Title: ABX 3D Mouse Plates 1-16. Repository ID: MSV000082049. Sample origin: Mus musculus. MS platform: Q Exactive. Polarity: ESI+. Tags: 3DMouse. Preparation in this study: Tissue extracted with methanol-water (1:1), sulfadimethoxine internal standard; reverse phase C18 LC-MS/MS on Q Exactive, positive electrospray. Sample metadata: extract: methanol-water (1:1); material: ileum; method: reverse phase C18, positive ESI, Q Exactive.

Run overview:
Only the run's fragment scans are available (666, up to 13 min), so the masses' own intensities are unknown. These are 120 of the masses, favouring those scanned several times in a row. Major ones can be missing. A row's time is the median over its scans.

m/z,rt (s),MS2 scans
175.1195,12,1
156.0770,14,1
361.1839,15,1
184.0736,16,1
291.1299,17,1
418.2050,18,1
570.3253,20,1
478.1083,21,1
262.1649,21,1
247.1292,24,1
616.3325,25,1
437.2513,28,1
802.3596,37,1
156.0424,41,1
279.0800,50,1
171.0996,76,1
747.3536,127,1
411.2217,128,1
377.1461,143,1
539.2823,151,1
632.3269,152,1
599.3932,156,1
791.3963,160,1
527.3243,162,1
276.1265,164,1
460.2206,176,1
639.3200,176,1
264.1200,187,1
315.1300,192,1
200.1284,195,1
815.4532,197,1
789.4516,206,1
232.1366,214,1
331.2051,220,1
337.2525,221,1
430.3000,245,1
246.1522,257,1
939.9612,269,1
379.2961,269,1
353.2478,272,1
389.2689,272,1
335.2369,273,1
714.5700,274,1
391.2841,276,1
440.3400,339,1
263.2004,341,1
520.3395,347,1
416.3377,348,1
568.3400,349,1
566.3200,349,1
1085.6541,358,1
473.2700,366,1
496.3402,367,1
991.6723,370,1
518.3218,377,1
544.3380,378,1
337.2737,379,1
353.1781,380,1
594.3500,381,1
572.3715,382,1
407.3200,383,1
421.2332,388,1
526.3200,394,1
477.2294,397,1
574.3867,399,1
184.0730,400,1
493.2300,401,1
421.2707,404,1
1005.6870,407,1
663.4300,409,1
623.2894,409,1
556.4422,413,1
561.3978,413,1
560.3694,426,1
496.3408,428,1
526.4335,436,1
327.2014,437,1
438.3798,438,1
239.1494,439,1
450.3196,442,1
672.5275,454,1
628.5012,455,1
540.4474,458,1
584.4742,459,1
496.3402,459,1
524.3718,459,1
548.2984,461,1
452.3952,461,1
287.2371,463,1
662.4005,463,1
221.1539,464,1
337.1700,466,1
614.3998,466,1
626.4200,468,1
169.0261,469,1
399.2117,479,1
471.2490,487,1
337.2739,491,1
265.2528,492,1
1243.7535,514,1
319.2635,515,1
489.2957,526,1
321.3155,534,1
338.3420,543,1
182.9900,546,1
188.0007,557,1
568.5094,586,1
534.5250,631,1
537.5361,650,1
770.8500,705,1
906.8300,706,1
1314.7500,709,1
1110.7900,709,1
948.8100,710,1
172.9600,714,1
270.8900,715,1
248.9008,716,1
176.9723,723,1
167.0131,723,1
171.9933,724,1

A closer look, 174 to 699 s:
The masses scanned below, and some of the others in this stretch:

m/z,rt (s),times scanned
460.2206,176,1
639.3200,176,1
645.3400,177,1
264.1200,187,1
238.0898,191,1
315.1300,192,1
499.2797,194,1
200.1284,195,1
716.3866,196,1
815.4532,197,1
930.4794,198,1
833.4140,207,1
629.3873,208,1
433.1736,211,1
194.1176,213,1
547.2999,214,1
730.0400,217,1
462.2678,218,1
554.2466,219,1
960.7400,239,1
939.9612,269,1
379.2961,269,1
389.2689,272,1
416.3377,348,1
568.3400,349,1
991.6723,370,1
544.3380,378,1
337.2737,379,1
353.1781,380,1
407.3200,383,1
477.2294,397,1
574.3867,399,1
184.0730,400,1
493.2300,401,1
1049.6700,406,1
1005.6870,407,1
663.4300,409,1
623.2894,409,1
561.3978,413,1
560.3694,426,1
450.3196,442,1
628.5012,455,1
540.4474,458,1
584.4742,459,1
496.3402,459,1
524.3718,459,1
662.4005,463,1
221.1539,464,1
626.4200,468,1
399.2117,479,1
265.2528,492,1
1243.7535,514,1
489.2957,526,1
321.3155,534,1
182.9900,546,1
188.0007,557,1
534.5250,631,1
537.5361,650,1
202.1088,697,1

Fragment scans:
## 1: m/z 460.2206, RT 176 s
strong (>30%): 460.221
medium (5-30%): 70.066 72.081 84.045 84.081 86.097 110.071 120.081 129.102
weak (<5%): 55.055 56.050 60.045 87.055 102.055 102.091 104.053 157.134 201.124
Likely formula C25H31N3O4 ([M+Na]+, ion C25H31N3NaO4+).
Structure candidates for C25H31N3O4 [M+Na]+, most likely first:
- Dicoumaroyl Spermidine, O=C(C=Cc1ccc(O)cc1)NCCCCNCCCNC(=O)C=Cc1ccc(O)cc1, p=14%
- O=C1CC(c2ccc(O)cc2)NCCCN(C(=O)C=Cc2ccc(O)cc2)CCCCN1, p=13%
- Lunarine, O=C1CCC23C=CC(=O)NCCCCNCCCNC(=O)C=Cc4ccc(c2c4)OC3C1, p=8%
- not listed, p=65%
Peak assignments:
- 460.221 C25H31N3NaO4+ precursor
- 201.124 C9H17N2O3+
- 157.134 C8H17N2O+
- 129.102 C6H13N2O+
- 120.081 C8H10N+
- 110.071 C5H8N3+
- 102.091 C5H12NO+
- 102.055 C4H8NO2+
- 87.055 C3H7N2O+
- 86.097 C5H12N+
- 84.081 C5H10N+
- 84.045 C4H6NO+
- 72.081 C4H10N+
- 70.066 C4H8N+
- 60.045 C2H6NO+
- 56.050 C3H6N+
- 55.055 C4H7+

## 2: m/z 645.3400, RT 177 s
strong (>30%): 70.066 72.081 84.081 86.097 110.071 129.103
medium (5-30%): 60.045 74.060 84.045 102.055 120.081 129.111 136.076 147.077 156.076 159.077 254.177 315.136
Best ion formula, uncertain: C26H46N9O10+. What was isolated is the M+1 isotope of that ion.

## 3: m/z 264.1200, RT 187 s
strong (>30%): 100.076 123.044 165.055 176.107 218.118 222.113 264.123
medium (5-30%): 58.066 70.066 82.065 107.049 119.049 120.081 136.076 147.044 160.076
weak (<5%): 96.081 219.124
Small ions: 136.076 C8H10NO+, 123.044 C7H7O2+, 120.081 C8H10N+, 107.049 C7H7O+, 100.076 C5H10NO+, 96.081 C6H10N+, 82.065 C5H8N+, 70.066 C4H8N+, 58.066 C3H8N+. Commonly read as 70.066 (proline immonium), though other structures fit.

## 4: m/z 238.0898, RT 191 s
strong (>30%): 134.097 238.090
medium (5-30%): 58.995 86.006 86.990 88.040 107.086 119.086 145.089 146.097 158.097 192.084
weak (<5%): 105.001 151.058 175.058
Tentatively 2-(3,4-dimethylphenyl)-1,3-thiazolidine-4-carboxylic acid, Cc1ccc(C2NC(C(=O)O)CS2)cc1C or a related isomer (C12H15NO2S, [M+H]+). Class: Carboxylic acids and derivatives.
Peak assignments:
- 238.090 C12H16NO2S+ precursor
- 192.084 C11H14NS+
- 175.058 C11H11S+
- 158.097 C11H12N+
- 151.058 C9H11S+
- 146.097 C10H12N+
- 134.097 C9H12N+
- 119.086 C9H11+
- 107.086 C8H11+
- 105.001 C3H5O2S+
- 88.040 C3H6NO2+
- 86.990 C3H3OS+
- 86.006 C3H4NS+
- 58.995 C2H3S+

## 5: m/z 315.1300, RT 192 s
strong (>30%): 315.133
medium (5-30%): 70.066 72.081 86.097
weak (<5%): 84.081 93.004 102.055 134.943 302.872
Candidate ion formulas, none certain: C12H19N4O6+ 0.62. If right, neutral C12H18N4O6, [M+H]+. Under C12H19N4O6+: assigned product ions: 102.055 C4H8NO2+, 86.097 C5H12N+, 84.081 C5H10N+, 72.081 C4H10N+, 70.066 C4H8N+.

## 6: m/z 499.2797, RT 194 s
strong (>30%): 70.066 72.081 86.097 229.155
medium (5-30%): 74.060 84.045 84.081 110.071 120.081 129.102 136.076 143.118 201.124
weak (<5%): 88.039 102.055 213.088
Small ions: 143.118 C7H15N2O+, 136.076 C8H10NO+, 129.102 C6H13N2O+, 120.081 C8H10N+, 110.071 C5H8N3+, 86.097 C5H12N+, 84.081 C5H10N+, 84.045 C4H6NO+, 74.060 C3H8NO+, 72.081 C4H10N+, 70.066 C4H8N+. Commonly read as 120.081 (phenylalanine immonium), 110.071 (histidine immonium), 86.097 (leucine or isoleucine immonium), though other structures fit. Candidate ion formulas, none certain: C28H39N2O6+ 0.17.

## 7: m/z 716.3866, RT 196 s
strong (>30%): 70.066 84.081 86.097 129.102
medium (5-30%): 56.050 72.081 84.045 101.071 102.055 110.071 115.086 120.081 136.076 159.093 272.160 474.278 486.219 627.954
Likely formula C31H53N7O12 ([M+H]+, ion C31H54N7O12+). This scan alone may not settle the call.
Peak assignments:
- 486.219 C20H32N5O9+
- 474.278 C17H40N5O10+
- 272.160 C12H22N3O4+
- 159.093 C10H11N2+
- 136.076 C8H10NO+
- 129.102 C6H13N2O+
- 120.081 C8H10N+
- 115.086 C5H11N2O+
- 110.071 C5H8N3+
- 102.055 C4H8NO2+
- 101.071 C4H9N2O+
- 86.097 C5H12N+
- 84.081 C5H10N+
- 84.045 C4H6NO+
- 72.081 C4H10N+
- 70.066 C4H8N+
- 56.050 C3H6N+

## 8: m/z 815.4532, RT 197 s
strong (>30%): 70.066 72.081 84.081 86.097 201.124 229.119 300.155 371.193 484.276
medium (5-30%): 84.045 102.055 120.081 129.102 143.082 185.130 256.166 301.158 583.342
Small ions: 129.102 C6H13N2O+, 120.081 C8H10N+, 102.055 C4H8NO2+, 86.097 C5H12N+, 84.081 C5H10N+, 84.045 C4H6NO+, 72.081 C4H10N+, 70.066 C4H8N+. Commonly read as 86.097 (leucine or isoleucine immonium), 84.081 (lysine or pipecolate immonium), 70.066 (proline immonium), though other structures fit.

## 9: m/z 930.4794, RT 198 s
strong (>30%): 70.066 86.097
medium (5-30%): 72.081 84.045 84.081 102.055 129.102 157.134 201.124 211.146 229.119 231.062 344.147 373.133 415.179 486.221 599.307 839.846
Best ion formula, uncertain: C40H68N9O16+.
Peak assignments:
- 231.062 C8H11N2O6+
- 229.119 C10H17N2O4+
- 201.124 C9H17N2O3+
- 157.134 C8H17N2O+
- 129.102 C6H13N2O+
- 102.055 C4H8NO2+
- 86.097 C5H12N+
- 84.081 C5H10N+
- 84.045 C4H6NO+
- 72.081 C4H10N+
- 70.066 C4H8N+

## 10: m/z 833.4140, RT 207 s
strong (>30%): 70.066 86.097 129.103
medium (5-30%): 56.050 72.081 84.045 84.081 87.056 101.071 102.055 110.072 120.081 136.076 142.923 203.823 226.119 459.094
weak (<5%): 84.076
Small ions: 136.076 C8H10NO+, 129.103 C6H13N2O+, 120.081 C8H10N+, 110.072 C5H8N3+, 102.055 C4H8NO2+, 101.071 C4H9N2O+, 87.056 C3H7N2O+, 86.097 C5H12N+, 84.081 C5H10N+, 84.045 C4H6NO+, 72.081 C4H10N+, 70.066 C4H8N+, 56.050 C3H6N+. Commonly read as 86.097 (leucine or isoleucine immonium), 84.081 (lysine or pipecolate immonium), 70.066 (proline immonium), though other structures fit.

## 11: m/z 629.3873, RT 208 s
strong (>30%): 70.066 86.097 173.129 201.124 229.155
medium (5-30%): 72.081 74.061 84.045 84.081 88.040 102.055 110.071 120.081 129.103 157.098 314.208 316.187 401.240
Likely formula C29H52N6O9 ([M+H]+, ion C29H53N6O9+).
Peak assignments:
- 401.240 C18H33N4O6+
- 316.187 C14H26N3O5+
- 314.208 C15H28N3O4+
- 229.155 C11H21N2O3+
- 201.124 C9H17N2O3+
- 173.129 C8H17N2O2+
- 157.098 C7H13N2O2+
- 129.103 C6H13N2O+
- 120.081 C8H10N+
- 110.071 C5H8N3+
- 102.055 C4H8NO2+
- 88.040 C3H6NO2+
- 86.097 C5H12N+
- 84.081 C5H10N+
- 84.045 C4H6NO+
- 74.061 C3H8NO+
- 72.081 C4H10N+
- 70.066 C4H8N+

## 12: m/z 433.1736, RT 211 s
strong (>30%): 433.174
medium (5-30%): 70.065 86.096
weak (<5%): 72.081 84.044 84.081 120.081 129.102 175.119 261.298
Best ion formula, uncertain: C23H26N2NaO5+.
Peak assignments:
- 433.174 C23H26N2NaO5+ precursor
- 129.102 C6H13N2O+
- 120.081 C8H10N+
- 86.096 C5H12N+
- 84.081 C5H10N+
- 84.044 C4H6NO+
- 72.081 C4H10N+
- 70.065 C4H8N+

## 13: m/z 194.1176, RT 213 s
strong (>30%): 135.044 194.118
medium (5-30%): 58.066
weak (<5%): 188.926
Tentatively (4-carboxyphenyl)methyl-trimethylazanium, C[N+](C)(C)Cc1ccc(C(=O)O)cc1 or a related isomer (C11H16NO2, [M]+).
Structure candidates for C11H16NO2 [M]+, most likely first:
- (4-carboxyphenyl)methyl-trimethylazanium, C[N+](C)(C)Cc1ccc(C(=O)O)cc1, p=29%
- (3-carboxyphenyl)methyl-trimethylazanium, C[N+](C)(C)Cc1cccc(C(=O)O)c1, p=3%
- not listed, p=68%
Peak assignments:
- 194.118 C11H16NO2+ precursor
- 135.044 C8H7O2+
- 58.066 C3H8N+

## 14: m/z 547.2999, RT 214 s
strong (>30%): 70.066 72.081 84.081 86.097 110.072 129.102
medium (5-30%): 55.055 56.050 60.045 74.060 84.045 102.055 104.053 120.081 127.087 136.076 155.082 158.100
Small ions: 155.082 C7H11N2O2+, 136.076 C8H10NO+, 129.102 C6H13N2O+, 127.087 C6H11N2O+, 120.081 C8H10N+, 110.072 C5H8N3+, 102.055 C4H8NO2+, 86.097 C5H12N+, 84.081 C5H10N+, 84.045 C4H6NO+, 74.060 C3H8NO+, 72.081 C4H10N+, 70.066 C4H8N+, 60.045 C2H6NO+, 56.050 C3H6N+, 55.055 C4H7+. Commonly read as 136.076 (tyrosine immonium), 120.081 (phenylalanine immonium), 110.072 (histidine immonium), though other structures fit. Candidate ion formulas, none certain: C33H43N2O3S+ 0.35.

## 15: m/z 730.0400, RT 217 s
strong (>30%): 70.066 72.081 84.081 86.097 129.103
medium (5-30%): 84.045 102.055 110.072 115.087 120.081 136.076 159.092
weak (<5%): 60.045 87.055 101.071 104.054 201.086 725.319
Small ions: 159.092 C10H11N2+, 136.076 C8H10NO+, 129.103 C6H13N2O+, 120.081 C8H10N+, 115.087 C5H11N2O+, 110.072 C5H8N3+, 102.055 C4H8NO2+, 86.097 C5H12N+, 84.081 C5H10N+, 84.045 C4H6NO+, 72.081 C4H10N+, 70.066 C4H8N+. Commonly read as 136.076 (tyrosine immonium), 120.081 (phenylalanine immonium), 110.072 (histidine immonium), though other structures fit.

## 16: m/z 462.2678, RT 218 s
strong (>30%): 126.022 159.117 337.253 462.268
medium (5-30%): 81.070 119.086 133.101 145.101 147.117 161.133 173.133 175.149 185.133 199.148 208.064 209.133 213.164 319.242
Best ion formula, uncertain: C26H40NO4S+.
Peak assignments:
- 462.268 C26H40NO4S+ precursor
- 337.253 C24H33O+
- 319.242 C24H31+
- 213.164 C16H21+
- 209.133 C16H17+
- 208.064 C7H14NO4S+
- 199.148 C15H19+
- 185.133 C14H17+
- 175.149 C13H19+
- 173.133 C13H17+
- 161.133 C12H17+
- 159.117 C12H15+
- 147.117 C11H15+
- 145.101 C11H13+
- 133.101 C10H13+
- 126.022 C2H8NO3S+
- 119.086 C9H11+
- 81.070 C6H9+

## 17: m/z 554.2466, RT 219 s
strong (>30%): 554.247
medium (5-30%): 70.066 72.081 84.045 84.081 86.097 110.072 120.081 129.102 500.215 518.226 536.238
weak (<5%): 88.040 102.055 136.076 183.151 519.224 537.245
Precursor loses H2O to 536.238, 2 H2O to 518.226, 3 H2O to 500.215. Small ions: 136.076 C8H10NO+, 129.102 C6H13N2O+, 120.081 C8H10N+, 110.072 C5H8N3+, 102.055 C4H8NO2+, 88.040 C3H6NO2+, 86.097 C5H12N+, 84.081 C5H10N+, 84.045 C4H6NO+, 72.081 C4H10N+, 70.066 C4H8N+. Commonly read as 136.076 (tyrosine immonium), 120.081 (phenylalanine immonium), 110.072 (histidine immonium), though other structures fit. Candidate ion formulas, none certain: C27H37N3NaO8+ 0.14.

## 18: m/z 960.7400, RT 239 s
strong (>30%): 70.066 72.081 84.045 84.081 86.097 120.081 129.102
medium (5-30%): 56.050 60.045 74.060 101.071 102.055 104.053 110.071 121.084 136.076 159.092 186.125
Small ions: 159.092 C10H11N2+, 136.076 C8H10NO+, 129.102 C6H13N2O+, 120.081 C8H10N+, 110.071 C5H8N3+, 102.055 C4H8NO2+, 101.071 C4H9N2O+, 86.097 C5H12N+, 84.081 C5H10N+, 84.045 C4H6NO+, 74.060 C3H8NO+, 72.081 C4H10N+, 70.066 C4H8N+, 60.045 C2H6NO+, 56.050 C3H6N+. Commonly read as 159.092 (tryptophan immonium), 136.076 (tyrosine immonium), 120.081 (phenylalanine immonium), though other structures fit.

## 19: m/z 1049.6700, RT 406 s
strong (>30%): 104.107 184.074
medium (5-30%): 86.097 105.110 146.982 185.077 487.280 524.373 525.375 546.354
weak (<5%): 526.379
Small ions: 104.107 C5H14NO+, 86.097 C5H12N+. Commonly read as 104.107 (choline), though other structures fit.

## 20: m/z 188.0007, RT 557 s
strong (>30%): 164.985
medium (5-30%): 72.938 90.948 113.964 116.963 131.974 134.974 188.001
Likely inorganic or metal-containing ion.

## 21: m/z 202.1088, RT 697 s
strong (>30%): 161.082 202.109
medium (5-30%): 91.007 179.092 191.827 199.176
Best ion formula, uncertain: C10H12N5+.
Peak assignments:
- 202.109 C10H12N5+ precursor
- 161.082 C8H9N4+

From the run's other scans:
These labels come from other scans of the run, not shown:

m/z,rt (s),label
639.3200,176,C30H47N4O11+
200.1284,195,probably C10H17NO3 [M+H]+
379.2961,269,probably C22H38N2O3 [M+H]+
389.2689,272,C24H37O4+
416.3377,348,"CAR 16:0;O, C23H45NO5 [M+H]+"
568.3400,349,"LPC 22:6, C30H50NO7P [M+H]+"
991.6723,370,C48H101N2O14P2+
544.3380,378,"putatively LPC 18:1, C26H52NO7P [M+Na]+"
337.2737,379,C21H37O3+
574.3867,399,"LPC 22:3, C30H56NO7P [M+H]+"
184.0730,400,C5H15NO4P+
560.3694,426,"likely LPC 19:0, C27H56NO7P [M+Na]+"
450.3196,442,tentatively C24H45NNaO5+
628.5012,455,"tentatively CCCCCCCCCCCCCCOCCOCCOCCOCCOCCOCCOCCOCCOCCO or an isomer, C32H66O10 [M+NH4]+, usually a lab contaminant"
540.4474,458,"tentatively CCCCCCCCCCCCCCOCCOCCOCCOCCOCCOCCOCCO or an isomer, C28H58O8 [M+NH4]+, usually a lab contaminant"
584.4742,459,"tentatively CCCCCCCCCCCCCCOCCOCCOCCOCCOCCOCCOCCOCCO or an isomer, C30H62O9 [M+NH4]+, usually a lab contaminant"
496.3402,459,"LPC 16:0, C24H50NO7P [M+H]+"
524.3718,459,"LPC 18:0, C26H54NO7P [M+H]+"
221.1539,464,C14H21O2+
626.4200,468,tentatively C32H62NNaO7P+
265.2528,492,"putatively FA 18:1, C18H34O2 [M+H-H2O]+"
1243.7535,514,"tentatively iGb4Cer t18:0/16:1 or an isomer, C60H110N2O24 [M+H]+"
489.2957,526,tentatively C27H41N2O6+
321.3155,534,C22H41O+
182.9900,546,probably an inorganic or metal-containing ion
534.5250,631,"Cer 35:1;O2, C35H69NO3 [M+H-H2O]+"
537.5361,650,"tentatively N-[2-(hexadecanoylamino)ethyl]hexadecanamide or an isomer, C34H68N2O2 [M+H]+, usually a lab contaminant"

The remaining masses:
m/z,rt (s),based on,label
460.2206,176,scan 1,probably C25H31N3O4 [M+Na]+
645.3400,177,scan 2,perhaps an isotope peak of C26H46N9O10+
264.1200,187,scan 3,unknown
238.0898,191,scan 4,"tentatively 2-(3,4-dimethylphenyl)-1,3-thiazolidine-4-carboxylic acid or an isomer, C12H15NO2S [M+H]+"
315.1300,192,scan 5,unknown
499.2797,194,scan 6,unknown
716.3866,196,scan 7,probably C31H53N7O12 [M+H]+
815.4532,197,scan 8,unknown
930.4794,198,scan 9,tentatively C40H68N9O16+
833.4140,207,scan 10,unknown
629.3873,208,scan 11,probably C29H52N6O9 [M+H]+
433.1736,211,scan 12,tentatively C23H26N2NaO5+
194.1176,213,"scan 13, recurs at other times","tentatively (4-carboxyphenyl)methyl-trimethylazanium or an isomer, C11H16NO2 [M]+, usually a lab contaminant (perhaps background, or a peak's tail)"
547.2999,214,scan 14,unknown
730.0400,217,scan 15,unknown
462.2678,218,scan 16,tentatively C26H40NO4S+
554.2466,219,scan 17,unknown
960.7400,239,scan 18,unknown
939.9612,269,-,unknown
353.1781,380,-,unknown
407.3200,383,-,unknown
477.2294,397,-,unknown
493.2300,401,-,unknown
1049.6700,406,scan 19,unknown
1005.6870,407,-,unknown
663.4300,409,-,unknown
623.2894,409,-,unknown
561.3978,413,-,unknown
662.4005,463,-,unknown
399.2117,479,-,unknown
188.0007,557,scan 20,probably an inorganic or metal-containing ion
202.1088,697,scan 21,tentatively C10H12N5+